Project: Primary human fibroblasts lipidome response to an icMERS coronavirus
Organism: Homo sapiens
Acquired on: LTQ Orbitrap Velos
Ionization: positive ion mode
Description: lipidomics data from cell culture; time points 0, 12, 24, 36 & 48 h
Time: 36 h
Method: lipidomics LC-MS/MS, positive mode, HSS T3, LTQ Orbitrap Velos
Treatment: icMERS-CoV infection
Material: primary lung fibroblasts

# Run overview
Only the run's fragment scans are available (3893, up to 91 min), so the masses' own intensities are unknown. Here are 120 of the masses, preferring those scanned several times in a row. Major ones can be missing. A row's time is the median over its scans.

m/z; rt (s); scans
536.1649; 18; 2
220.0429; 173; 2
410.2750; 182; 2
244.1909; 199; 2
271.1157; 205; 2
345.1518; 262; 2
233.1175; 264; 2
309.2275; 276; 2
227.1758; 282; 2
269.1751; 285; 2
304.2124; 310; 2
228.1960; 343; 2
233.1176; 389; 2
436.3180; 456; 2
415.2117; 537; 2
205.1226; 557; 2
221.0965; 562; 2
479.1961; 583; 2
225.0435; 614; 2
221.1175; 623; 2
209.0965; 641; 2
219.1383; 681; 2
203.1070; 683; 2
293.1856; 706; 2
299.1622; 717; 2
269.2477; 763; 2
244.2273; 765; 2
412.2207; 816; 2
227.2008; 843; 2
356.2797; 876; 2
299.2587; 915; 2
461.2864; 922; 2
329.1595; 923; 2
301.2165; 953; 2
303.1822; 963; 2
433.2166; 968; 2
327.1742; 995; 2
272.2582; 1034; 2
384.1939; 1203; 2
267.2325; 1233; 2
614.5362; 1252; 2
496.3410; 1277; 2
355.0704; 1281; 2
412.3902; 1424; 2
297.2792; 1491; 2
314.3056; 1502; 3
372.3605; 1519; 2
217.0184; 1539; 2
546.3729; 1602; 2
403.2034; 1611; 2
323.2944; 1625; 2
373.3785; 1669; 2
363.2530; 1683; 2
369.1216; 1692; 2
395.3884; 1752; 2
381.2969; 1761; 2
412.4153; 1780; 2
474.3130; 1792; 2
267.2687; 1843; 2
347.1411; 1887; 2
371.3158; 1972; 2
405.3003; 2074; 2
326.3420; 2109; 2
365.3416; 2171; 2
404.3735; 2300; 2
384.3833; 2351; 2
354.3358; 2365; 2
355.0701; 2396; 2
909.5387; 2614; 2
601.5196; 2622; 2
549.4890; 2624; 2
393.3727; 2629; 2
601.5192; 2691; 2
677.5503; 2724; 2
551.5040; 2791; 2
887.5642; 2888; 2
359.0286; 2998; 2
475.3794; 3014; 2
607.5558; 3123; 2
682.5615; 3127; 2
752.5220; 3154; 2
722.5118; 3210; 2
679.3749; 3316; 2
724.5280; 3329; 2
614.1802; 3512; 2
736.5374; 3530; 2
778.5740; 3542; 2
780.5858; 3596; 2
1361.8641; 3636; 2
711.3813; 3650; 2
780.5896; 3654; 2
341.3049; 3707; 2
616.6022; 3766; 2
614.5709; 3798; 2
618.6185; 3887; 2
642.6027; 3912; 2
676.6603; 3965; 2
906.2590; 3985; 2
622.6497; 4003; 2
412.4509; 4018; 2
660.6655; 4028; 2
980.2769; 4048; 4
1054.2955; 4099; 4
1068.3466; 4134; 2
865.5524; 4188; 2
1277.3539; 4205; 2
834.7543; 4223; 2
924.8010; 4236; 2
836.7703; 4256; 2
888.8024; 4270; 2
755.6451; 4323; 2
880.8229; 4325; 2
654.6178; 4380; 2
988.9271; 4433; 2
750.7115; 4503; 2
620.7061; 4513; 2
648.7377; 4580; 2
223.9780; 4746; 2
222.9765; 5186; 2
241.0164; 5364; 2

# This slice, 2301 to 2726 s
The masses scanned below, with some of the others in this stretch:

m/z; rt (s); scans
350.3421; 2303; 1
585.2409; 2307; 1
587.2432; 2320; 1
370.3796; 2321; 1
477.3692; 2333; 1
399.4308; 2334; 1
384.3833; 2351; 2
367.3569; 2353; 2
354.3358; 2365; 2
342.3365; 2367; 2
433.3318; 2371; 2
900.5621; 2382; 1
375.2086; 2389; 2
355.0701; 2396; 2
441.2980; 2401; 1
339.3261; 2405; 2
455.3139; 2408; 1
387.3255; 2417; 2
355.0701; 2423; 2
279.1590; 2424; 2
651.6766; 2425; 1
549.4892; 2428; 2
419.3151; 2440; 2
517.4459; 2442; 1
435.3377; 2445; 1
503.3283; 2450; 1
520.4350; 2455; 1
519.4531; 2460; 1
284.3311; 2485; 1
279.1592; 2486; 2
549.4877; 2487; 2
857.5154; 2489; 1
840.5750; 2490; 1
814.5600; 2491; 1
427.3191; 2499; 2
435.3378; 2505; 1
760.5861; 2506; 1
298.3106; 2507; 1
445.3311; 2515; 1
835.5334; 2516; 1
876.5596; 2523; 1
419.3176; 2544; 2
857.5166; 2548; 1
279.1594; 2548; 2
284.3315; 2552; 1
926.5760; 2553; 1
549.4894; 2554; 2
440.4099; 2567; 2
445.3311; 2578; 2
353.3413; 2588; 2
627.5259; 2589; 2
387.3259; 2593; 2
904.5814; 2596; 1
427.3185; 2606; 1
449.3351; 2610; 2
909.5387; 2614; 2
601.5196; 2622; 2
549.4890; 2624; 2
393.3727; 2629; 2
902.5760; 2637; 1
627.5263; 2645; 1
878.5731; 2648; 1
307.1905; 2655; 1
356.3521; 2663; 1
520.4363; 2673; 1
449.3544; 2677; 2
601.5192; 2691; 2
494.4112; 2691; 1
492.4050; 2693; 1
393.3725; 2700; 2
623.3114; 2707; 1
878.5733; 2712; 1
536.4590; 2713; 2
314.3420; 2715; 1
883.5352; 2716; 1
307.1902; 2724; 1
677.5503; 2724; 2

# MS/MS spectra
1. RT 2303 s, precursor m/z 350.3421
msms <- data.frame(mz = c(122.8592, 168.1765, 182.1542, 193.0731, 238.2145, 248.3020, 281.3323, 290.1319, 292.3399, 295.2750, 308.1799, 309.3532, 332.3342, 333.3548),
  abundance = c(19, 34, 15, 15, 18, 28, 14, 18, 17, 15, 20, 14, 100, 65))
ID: Best ion formula, uncertain: C23H44NO+. This scan alone may not settle the call.

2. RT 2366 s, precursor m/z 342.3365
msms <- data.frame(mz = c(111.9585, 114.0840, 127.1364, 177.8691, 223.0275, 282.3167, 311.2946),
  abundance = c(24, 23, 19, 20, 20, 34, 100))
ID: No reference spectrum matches. Candidate ion formulas, none certain: C21H44NO2+, score 0.48. Losses from the precursor: CH5N to 311.2946, C2H4O2 to 282.3167.

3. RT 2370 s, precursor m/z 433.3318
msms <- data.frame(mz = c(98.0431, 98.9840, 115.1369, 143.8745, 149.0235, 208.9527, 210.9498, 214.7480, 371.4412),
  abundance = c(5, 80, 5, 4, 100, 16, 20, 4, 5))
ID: Best ion formula, uncertain: C27H45O4+.

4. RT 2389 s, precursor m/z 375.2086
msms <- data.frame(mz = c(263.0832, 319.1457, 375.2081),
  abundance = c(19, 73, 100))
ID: Best ion formula, uncertain: C22H32O3P+.
Peaks: 263.0832 C14H16O3P+ (loss of C8H16); 319.1457 C18H24O3P+ (loss of C4H8); 375.2081 C22H32O3P+ (precursor)
Structure candidates for C22H31O3P [M+H]+, most likely first: bis(2-tert-butyl-4-methylphenyl) hydrogen phosphite, Cc1ccc(OP(O)Oc2ccc(C)cc2C(C)(C)C)c(C(C)(C)C)c1: 7%; bis(4-tert-butyl-2-methylphenyl) hydrogen phosphite, Cc1cc(C(C)(C)C)ccc1OP(O)Oc1ccc(C(C)(C)C)cc1C: 5%; none of these: 88%

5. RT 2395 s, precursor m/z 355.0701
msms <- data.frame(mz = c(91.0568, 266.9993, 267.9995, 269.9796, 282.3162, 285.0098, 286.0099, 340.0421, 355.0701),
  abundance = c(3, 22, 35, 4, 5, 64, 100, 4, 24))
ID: Likely siloxane background ion. This scan alone may not settle the call.

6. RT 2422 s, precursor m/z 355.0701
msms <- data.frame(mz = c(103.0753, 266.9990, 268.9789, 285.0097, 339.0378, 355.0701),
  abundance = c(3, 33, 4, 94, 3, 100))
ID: Likely siloxane background ion.

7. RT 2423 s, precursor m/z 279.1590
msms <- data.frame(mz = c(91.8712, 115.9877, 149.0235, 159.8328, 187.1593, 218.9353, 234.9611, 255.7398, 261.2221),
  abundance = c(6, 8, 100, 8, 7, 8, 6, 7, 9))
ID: Ion C16H23O4+, likely [M+H]+ of C16H22O4; structure open. Likely class: Benzene and substituted derivatives.
Peaks: 149.0235 C8H5O3+ (loss of C8H18O)
Structure candidates for C16H22O4 [M+H]+, most likely first: Dibutyl phthalate, CCCCOC(=O)c1ccccc1C(=O)OCCCC: 24%; Octyl hydrogen phthalate, CCCCCCCCOC(=O)c1ccccc1C(=O)O: 7%; Diisobutyl phthalate, CC(C)COC(=O)c1ccccc1C(=O)OCC(C)C: 6%; none of these: 63%

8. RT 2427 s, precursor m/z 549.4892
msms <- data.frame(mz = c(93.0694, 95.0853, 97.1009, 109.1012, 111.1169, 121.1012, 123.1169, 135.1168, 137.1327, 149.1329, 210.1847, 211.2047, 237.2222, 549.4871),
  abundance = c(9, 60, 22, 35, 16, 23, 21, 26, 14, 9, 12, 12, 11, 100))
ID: Ion C35H65O4+, likely [M+H-H2O]+ of C35H66O5; structure open.
Peaks: 93.0694 C7H9+; 95.0853 C7H11+; 97.1009 C7H13+; 109.1012 C8H13+; 111.1169 C8H15+; 121.1012 C9H13+; 123.1169 C9H15+; 135.1168 C10H15+; 137.1327 C10H17+; 149.1329 C11H17+; 211.2047 C14H27O+; 237.2222 C16H29O+; 549.4871 C35H65O4+ (precursor)

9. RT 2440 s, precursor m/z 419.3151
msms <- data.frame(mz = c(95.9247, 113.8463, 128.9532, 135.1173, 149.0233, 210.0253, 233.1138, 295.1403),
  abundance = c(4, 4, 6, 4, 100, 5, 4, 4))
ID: Ion C26H43O4+, likely [M+H]+ of C26H42O4; structure open. Likely class: Benzene and substituted derivatives.
Peaks: 135.1173 C10H15+; 149.0233 C8H5O3+
Structure candidates for C26H42O4 [M+H]+, most likely first: Diisononyl phthalate, CC(C)CCCCCCOC(=O)c1ccccc1C(=O)OCCCCCCC(C)C: 21%; Octyl decyl phthalate, CCCCCCCCCCOC(=O)c1ccccc1C(=O)OCCCCCCCC: 5%; 1-O-dodecyl 2-O-(4-methylpentyl) benzene-1,2-dicarboxylate, CCCCCCCCCCCCOC(=O)c1ccccc1C(=O)OCCCC(C)C: 3%; Dinonyl phthalate, CCCCCCCCCOC(=O)c1ccccc1C(=O)OCCCCCCCCC: 3%; none of these: 68%

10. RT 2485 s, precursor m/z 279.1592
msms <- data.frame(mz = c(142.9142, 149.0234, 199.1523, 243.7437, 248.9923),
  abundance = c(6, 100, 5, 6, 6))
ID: Ion C16H23O4+, likely [M+H]+ of C16H22O4; structure open. Likely class: Benzene and substituted derivatives.
Peaks: 149.0234 C8H5O3+ (loss of C8H18O)
Structure candidates for C16H22O4 [M+H]+, most likely first: Dibutyl phthalate, CCCCOC(=O)c1ccccc1C(=O)OCCCC: 30%; Diisobutyl phthalate, CC(C)COC(=O)c1ccccc1C(=O)OCC(C)C: 7%; Octyl hydrogen phthalate, CCCCCCCCOC(=O)c1ccccc1C(=O)O: 7%; none of these: 56%

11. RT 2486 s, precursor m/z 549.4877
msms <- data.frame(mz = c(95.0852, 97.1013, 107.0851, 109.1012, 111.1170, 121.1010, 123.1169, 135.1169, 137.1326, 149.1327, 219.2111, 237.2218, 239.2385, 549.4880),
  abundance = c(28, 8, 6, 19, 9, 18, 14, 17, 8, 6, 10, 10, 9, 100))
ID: Ion C35H65O4+, likely [M+H-H2O]+ of C35H66O5; structure open. Likely class: Glycerolipids.
Peaks: 95.0852 C7H11+; 97.1013 C7H13+; 107.0851 C8H11+; 109.1012 C8H13+; 111.1170 C8H15+; 121.1010 C9H13+; 123.1169 C9H15+; 135.1169 C10H15+; 137.1326 C10H17+; 149.1327 C11H17+; 219.2111 C16H27+; 237.2218 C16H29O+; 549.4880 C35H65O4+ (precursor)

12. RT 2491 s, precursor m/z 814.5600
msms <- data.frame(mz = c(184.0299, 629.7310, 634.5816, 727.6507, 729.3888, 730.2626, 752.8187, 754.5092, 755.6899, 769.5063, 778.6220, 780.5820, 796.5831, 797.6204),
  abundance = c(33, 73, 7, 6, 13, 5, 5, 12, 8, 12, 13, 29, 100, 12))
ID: Best ion formula, uncertain: C44H81NO10P+. Much of the strong signal is not assigned to this ion.

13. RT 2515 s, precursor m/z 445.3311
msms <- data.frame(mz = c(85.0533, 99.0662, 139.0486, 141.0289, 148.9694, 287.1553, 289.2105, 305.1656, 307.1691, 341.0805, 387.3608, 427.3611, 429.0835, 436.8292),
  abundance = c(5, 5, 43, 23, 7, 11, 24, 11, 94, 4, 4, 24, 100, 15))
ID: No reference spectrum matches. No confident formula. Low-mass fragments fit 141.0289 C5H5N2O3+, 99.0662 C3H7N4+.

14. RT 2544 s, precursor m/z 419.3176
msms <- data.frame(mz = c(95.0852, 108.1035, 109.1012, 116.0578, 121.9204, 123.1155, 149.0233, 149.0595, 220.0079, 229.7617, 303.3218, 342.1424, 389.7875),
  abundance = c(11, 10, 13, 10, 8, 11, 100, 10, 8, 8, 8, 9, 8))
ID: Best ion formula, uncertain: C26H43O4+. This scan alone may not settle the call.
Peaks: 95.0852 C7H11+; 109.1012 C8H13+; 149.0233 C8H5O3+; 149.0595 C9H9O2+
Structure candidates for C26H42O4 [M+H]+, most likely first: Diisononyl phthalate, CC(C)CCCCCCOC(=O)c1ccccc1C(=O)OCCCCCCC(C)C: 25%; Octyl decyl phthalate, CCCCCCCCCCOC(=O)c1ccccc1C(=O)OCCCCCCCC: 4%; bis(2,6-dimethylheptan-2-yl) benzene-1,4-dicarboxylate, CC(C)CCCC(C)(C)OC(=O)c1ccc(C(=O)OC(C)(C)CCCC(C)C)cc1: 3%; Dinonyl phthalate, CCCCCCCCCOC(=O)c1ccccc1C(=O)OCCCCCCCCC: 3%; 1-O-dodecyl 2-O-(4-methylpentyl) benzene-1,2-dicarboxylate, CCCCCCCCCCCCOC(=O)c1ccccc1C(=O)OCCCC(C)C: 3%; none of these: 62%

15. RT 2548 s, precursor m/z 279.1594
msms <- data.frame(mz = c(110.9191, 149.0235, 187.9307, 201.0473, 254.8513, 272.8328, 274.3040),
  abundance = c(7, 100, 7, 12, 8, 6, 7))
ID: Ion C16H23O4+, likely [M+H]+ of C16H22O4; structure open.
Peaks: 149.0235 C8H5O3+ (loss of C8H18O)

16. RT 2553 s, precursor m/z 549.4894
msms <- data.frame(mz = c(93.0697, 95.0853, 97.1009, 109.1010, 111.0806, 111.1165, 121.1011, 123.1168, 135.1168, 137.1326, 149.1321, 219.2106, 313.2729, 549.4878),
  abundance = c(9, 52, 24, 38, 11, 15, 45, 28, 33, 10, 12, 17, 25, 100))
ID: Ion C35H65O4+, likely [M+H-H2O]+ of C35H66O5; structure open.
Peaks: 93.0697 C7H9+; 95.0853 C7H11+; 97.1009 C7H13+; 109.1010 C8H13+; 111.0806 C7H11O+; 111.1165 C8H15+; 121.1011 C9H13+; 123.1168 C9H15+; 135.1168 C10H15+; 137.1326 C10H17+; 149.1321 C11H17+; 219.2106 C16H27+; 313.2729 C19H37O3+; 549.4878 C35H65O4+ (precursor)

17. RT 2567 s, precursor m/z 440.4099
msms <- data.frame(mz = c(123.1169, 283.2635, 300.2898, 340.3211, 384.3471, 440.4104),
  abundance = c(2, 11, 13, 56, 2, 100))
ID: Ion C27H54NO3+, likely [M+H]+ of C27H53NO3; structure open.
Peaks: 283.2635 C18H35O2+ (loss of C9H19NO); 300.2898 C18H38NO2+ (loss of C9H16O); 340.3211 C21H42NO2+ (loss of C6H12O); 384.3471 C23H46NO3+ (loss of C4H8); 440.4104 C27H54NO3+ (precursor)
Structure candidates for C27H53NO3 [M+H]+, most likely first: CCCCCCCCCCCCCCCC(=O)OCCN1C(C)(C)CC(O)CC1(C)C (in silico): 20%; none of these: 80%

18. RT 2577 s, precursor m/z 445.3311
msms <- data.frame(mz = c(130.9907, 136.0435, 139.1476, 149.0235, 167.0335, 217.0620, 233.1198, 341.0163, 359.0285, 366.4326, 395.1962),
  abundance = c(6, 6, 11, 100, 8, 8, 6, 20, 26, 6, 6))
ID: Ion C28H45O4+, likely [M+H]+ of C28H44O4; structure open.
Peaks: 139.1476 C10H19+; 149.0235 C8H5O3+; 167.0335 C8H7O4+
Structure candidates for C28H44O4 [M+H]+, most likely first: CCCCCCC=CCCOC(=O)c1ccccc1C(=O)OCCCCCCCCCC (in silico): 11%; none of these: 89%

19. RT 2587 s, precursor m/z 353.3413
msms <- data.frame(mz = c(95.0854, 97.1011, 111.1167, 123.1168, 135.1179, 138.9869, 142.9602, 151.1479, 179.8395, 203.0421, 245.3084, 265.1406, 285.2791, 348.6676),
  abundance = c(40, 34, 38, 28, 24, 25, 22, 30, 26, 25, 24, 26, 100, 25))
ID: Best ion formula, uncertain: C23H45O2+.

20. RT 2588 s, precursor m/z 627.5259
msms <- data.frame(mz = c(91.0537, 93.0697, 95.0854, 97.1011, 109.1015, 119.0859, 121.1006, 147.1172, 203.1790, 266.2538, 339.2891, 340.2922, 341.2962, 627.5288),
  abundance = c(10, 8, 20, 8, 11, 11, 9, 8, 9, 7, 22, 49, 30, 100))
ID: Best ion formula, uncertain: C41H69O4+. What was isolated is the M+2 isotope of that ion.

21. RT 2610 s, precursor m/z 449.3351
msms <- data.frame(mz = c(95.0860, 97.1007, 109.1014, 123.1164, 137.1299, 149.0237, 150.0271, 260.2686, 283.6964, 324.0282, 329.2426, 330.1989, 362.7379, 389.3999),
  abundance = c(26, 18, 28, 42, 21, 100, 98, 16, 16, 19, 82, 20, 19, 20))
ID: Best ion formula, uncertain: C26H45N2O4+. This scan alone may not settle the call.
Peaks: 95.0860 C7H11+; 97.1007 C7H13+; 109.1014 C8H13+; 123.1164 C9H15+; 149.0237 C8H5O3+; 329.2426 C17H33N2O4+ (loss of C9H12)

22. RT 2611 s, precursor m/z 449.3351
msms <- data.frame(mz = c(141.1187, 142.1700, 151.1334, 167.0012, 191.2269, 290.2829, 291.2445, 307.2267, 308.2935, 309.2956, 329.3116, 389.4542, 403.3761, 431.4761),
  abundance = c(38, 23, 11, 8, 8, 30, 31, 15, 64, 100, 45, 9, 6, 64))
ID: Best ion formula, uncertain: C26H45N2O4+. This scan alone may not settle the call. Much of the strong signal is not assigned to this ion.

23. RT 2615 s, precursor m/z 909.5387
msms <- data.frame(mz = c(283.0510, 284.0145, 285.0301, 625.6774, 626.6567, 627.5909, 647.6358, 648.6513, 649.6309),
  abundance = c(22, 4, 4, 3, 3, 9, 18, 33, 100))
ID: A weak lead: PI 38:5, C47H81O13P, [M+Na]+. What was isolated is the M+2 isotope of that ion.

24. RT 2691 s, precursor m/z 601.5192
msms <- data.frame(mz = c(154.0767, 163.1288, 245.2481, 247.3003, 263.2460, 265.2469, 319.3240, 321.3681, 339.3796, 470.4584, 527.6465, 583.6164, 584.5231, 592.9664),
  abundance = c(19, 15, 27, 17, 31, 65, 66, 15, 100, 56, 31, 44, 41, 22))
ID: Best ion formula, uncertain: C39H69O4+. Much of the strong signal is not assigned to this ion.

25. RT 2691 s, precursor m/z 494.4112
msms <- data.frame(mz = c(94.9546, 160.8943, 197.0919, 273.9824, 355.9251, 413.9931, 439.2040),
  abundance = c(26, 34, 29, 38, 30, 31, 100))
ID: Best ion formula, uncertain: C30H54NO4+. What was isolated is the M+2 isotope of that ion.

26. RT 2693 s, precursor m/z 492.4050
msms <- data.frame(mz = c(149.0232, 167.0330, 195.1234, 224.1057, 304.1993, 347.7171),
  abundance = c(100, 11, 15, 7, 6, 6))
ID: Best ion formula, uncertain: C30H54NO4+.
Peaks: 149.0232 C8H5O3+; 167.0330 C8H7O4+
Structure candidates for C30H50O4 [M+NH4]+, most likely first: Diundecyl phthalate, CCCCCCCCCCCOC(=O)c1ccccc1C(=O)OCCCCCCCCCCC: 35%; bis(9-methyldecyl) benzene-1,2-dicarboxylate, CC(C)CCCCCCCCOC(=O)c1ccccc1C(=O)OCCCCCCCCC(C)C: 4%; 2-O-(9-methyldecyl) 1-O-undecyl benzene-1,2-dicarboxylate, CCCCCCCCCCCOC(=O)c1ccccc1C(=O)OCCCCCCCCC(C)C: 4%; 1-O-decyl 2-O-dodecyl benzene-1,2-dicarboxylate, CCCCCCCCCCCCOC(=O)c1ccccc1C(=O)OCCCCCCCCCC: 3%; none of these: 54%

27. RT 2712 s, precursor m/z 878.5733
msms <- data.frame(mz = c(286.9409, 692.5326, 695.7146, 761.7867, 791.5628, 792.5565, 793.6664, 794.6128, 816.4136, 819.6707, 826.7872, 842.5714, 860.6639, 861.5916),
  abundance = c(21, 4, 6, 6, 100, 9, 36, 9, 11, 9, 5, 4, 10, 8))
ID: Best ion formula, uncertain: C45H85NO13P+. Another ion of the same compound would help confirm this.

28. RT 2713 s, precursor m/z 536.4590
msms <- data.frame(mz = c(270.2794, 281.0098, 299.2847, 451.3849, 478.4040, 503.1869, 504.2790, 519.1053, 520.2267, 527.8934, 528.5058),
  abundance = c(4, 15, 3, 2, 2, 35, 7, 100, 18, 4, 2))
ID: Likely siloxane background ion. This scan alone may not settle the call.

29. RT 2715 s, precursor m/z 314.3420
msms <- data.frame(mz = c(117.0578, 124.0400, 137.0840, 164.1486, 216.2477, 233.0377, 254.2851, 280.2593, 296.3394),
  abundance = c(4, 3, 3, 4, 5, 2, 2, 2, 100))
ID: Best ion formula, uncertain: C20H44NO+. This scan alone may not settle the call. Much of the strong signal is not assigned to this ion.

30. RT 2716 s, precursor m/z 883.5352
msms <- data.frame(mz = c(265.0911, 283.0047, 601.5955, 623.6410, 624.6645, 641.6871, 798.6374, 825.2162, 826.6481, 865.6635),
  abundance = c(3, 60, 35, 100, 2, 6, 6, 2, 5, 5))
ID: Best ion formula, uncertain: C45H81NaO13P+. This scan alone may not settle the call. Much of the strong signal is not assigned to this ion.

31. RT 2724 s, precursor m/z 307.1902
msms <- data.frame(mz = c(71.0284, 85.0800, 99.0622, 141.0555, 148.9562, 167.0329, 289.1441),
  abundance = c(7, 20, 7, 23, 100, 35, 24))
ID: Best ion formula, uncertain: C18H27O4+. This scan alone may not settle the call. Much of the strong signal is not assigned to this ion.

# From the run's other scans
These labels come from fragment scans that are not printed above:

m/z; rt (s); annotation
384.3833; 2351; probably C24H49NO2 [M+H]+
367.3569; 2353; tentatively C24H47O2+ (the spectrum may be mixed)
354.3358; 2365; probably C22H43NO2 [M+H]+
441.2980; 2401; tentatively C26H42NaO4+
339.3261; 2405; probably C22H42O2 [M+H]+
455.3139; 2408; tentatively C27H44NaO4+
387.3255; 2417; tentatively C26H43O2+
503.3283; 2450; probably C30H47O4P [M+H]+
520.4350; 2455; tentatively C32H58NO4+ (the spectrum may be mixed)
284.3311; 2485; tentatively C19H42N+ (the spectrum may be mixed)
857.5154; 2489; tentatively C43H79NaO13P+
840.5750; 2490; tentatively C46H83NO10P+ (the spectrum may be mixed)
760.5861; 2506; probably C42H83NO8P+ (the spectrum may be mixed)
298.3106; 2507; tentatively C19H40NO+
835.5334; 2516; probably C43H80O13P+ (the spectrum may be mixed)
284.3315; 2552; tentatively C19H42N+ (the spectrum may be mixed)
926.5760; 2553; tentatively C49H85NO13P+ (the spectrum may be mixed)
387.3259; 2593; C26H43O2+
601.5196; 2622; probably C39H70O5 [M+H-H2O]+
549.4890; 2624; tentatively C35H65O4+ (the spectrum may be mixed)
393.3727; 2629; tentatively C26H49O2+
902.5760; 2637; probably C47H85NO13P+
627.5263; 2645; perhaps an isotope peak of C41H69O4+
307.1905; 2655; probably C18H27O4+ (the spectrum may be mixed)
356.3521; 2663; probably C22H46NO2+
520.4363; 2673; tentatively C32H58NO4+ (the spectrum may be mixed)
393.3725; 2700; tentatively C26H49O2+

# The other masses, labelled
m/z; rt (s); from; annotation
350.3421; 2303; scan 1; tentatively C23H44NO+
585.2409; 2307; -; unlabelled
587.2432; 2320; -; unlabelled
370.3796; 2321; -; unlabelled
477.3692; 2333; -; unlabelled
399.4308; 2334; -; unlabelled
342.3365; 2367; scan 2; unlabelled
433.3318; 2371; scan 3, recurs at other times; tentatively C27H45O4+ (perhaps background, or a peak's tail)
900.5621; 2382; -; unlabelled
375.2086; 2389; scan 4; tentatively C22H32O3P+
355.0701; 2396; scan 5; probably a siloxane background ion
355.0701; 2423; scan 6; probably a siloxane background ion
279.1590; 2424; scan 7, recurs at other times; probably C16H22O4 [M+H]+ (perhaps background, or a peak's tail)
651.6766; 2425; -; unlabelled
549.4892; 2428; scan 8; probably C35H66O5 [M+H-H2O]+
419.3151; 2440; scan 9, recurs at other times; probably C26H42O4 [M+H]+ (perhaps background, or a peak's tail)
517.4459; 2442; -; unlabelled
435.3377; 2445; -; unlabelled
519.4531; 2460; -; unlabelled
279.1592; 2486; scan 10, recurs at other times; probably C16H22O4 [M+H]+ (perhaps background, or a peak's tail)
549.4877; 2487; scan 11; probably C35H66O5 [M+H-H2O]+
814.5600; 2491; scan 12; tentatively C44H81NO10P+ (the spectrum may be mixed)
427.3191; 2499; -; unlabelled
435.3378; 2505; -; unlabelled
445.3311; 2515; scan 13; unlabelled
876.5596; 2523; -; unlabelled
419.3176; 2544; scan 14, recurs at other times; tentatively C26H43O4+ (perhaps background, or a peak's tail)
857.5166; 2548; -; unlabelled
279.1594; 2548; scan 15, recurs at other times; probably C16H22O4 [M+H]+ (perhaps background, or a peak's tail)
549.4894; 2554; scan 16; probably C35H66O5 [M+H-H2O]+
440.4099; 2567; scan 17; probably C27H53NO3 [M+H]+
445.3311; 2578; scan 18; probably C28H44O4 [M+H]+
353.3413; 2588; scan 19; tentatively C23H45O2+
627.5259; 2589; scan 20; perhaps an isotope peak of C41H69O4+
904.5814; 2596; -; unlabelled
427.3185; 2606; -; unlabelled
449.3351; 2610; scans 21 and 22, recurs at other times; tentatively C26H45N2O4+ (perhaps background, or a peak's tail)
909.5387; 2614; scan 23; perhaps an isotope peak of C47H81NaO13P+
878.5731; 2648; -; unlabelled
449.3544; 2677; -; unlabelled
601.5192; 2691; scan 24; tentatively C39H69O4+ (the spectrum may be mixed)
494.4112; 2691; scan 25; perhaps an isotope peak of C30H54NO4+
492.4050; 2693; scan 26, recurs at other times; tentatively C30H54NO4+ (perhaps background, or a peak's tail)
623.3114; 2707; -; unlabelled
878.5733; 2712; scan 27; tentatively C45H85NO13P+
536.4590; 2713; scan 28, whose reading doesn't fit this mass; unlabelled
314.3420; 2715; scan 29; tentatively C20H44NO+ (the spectrum may be mixed)
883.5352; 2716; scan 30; tentatively C45H81NaO13P+ (the spectrum may be mixed)
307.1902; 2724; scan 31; tentatively C18H27O4+ (the spectrum may be mixed)
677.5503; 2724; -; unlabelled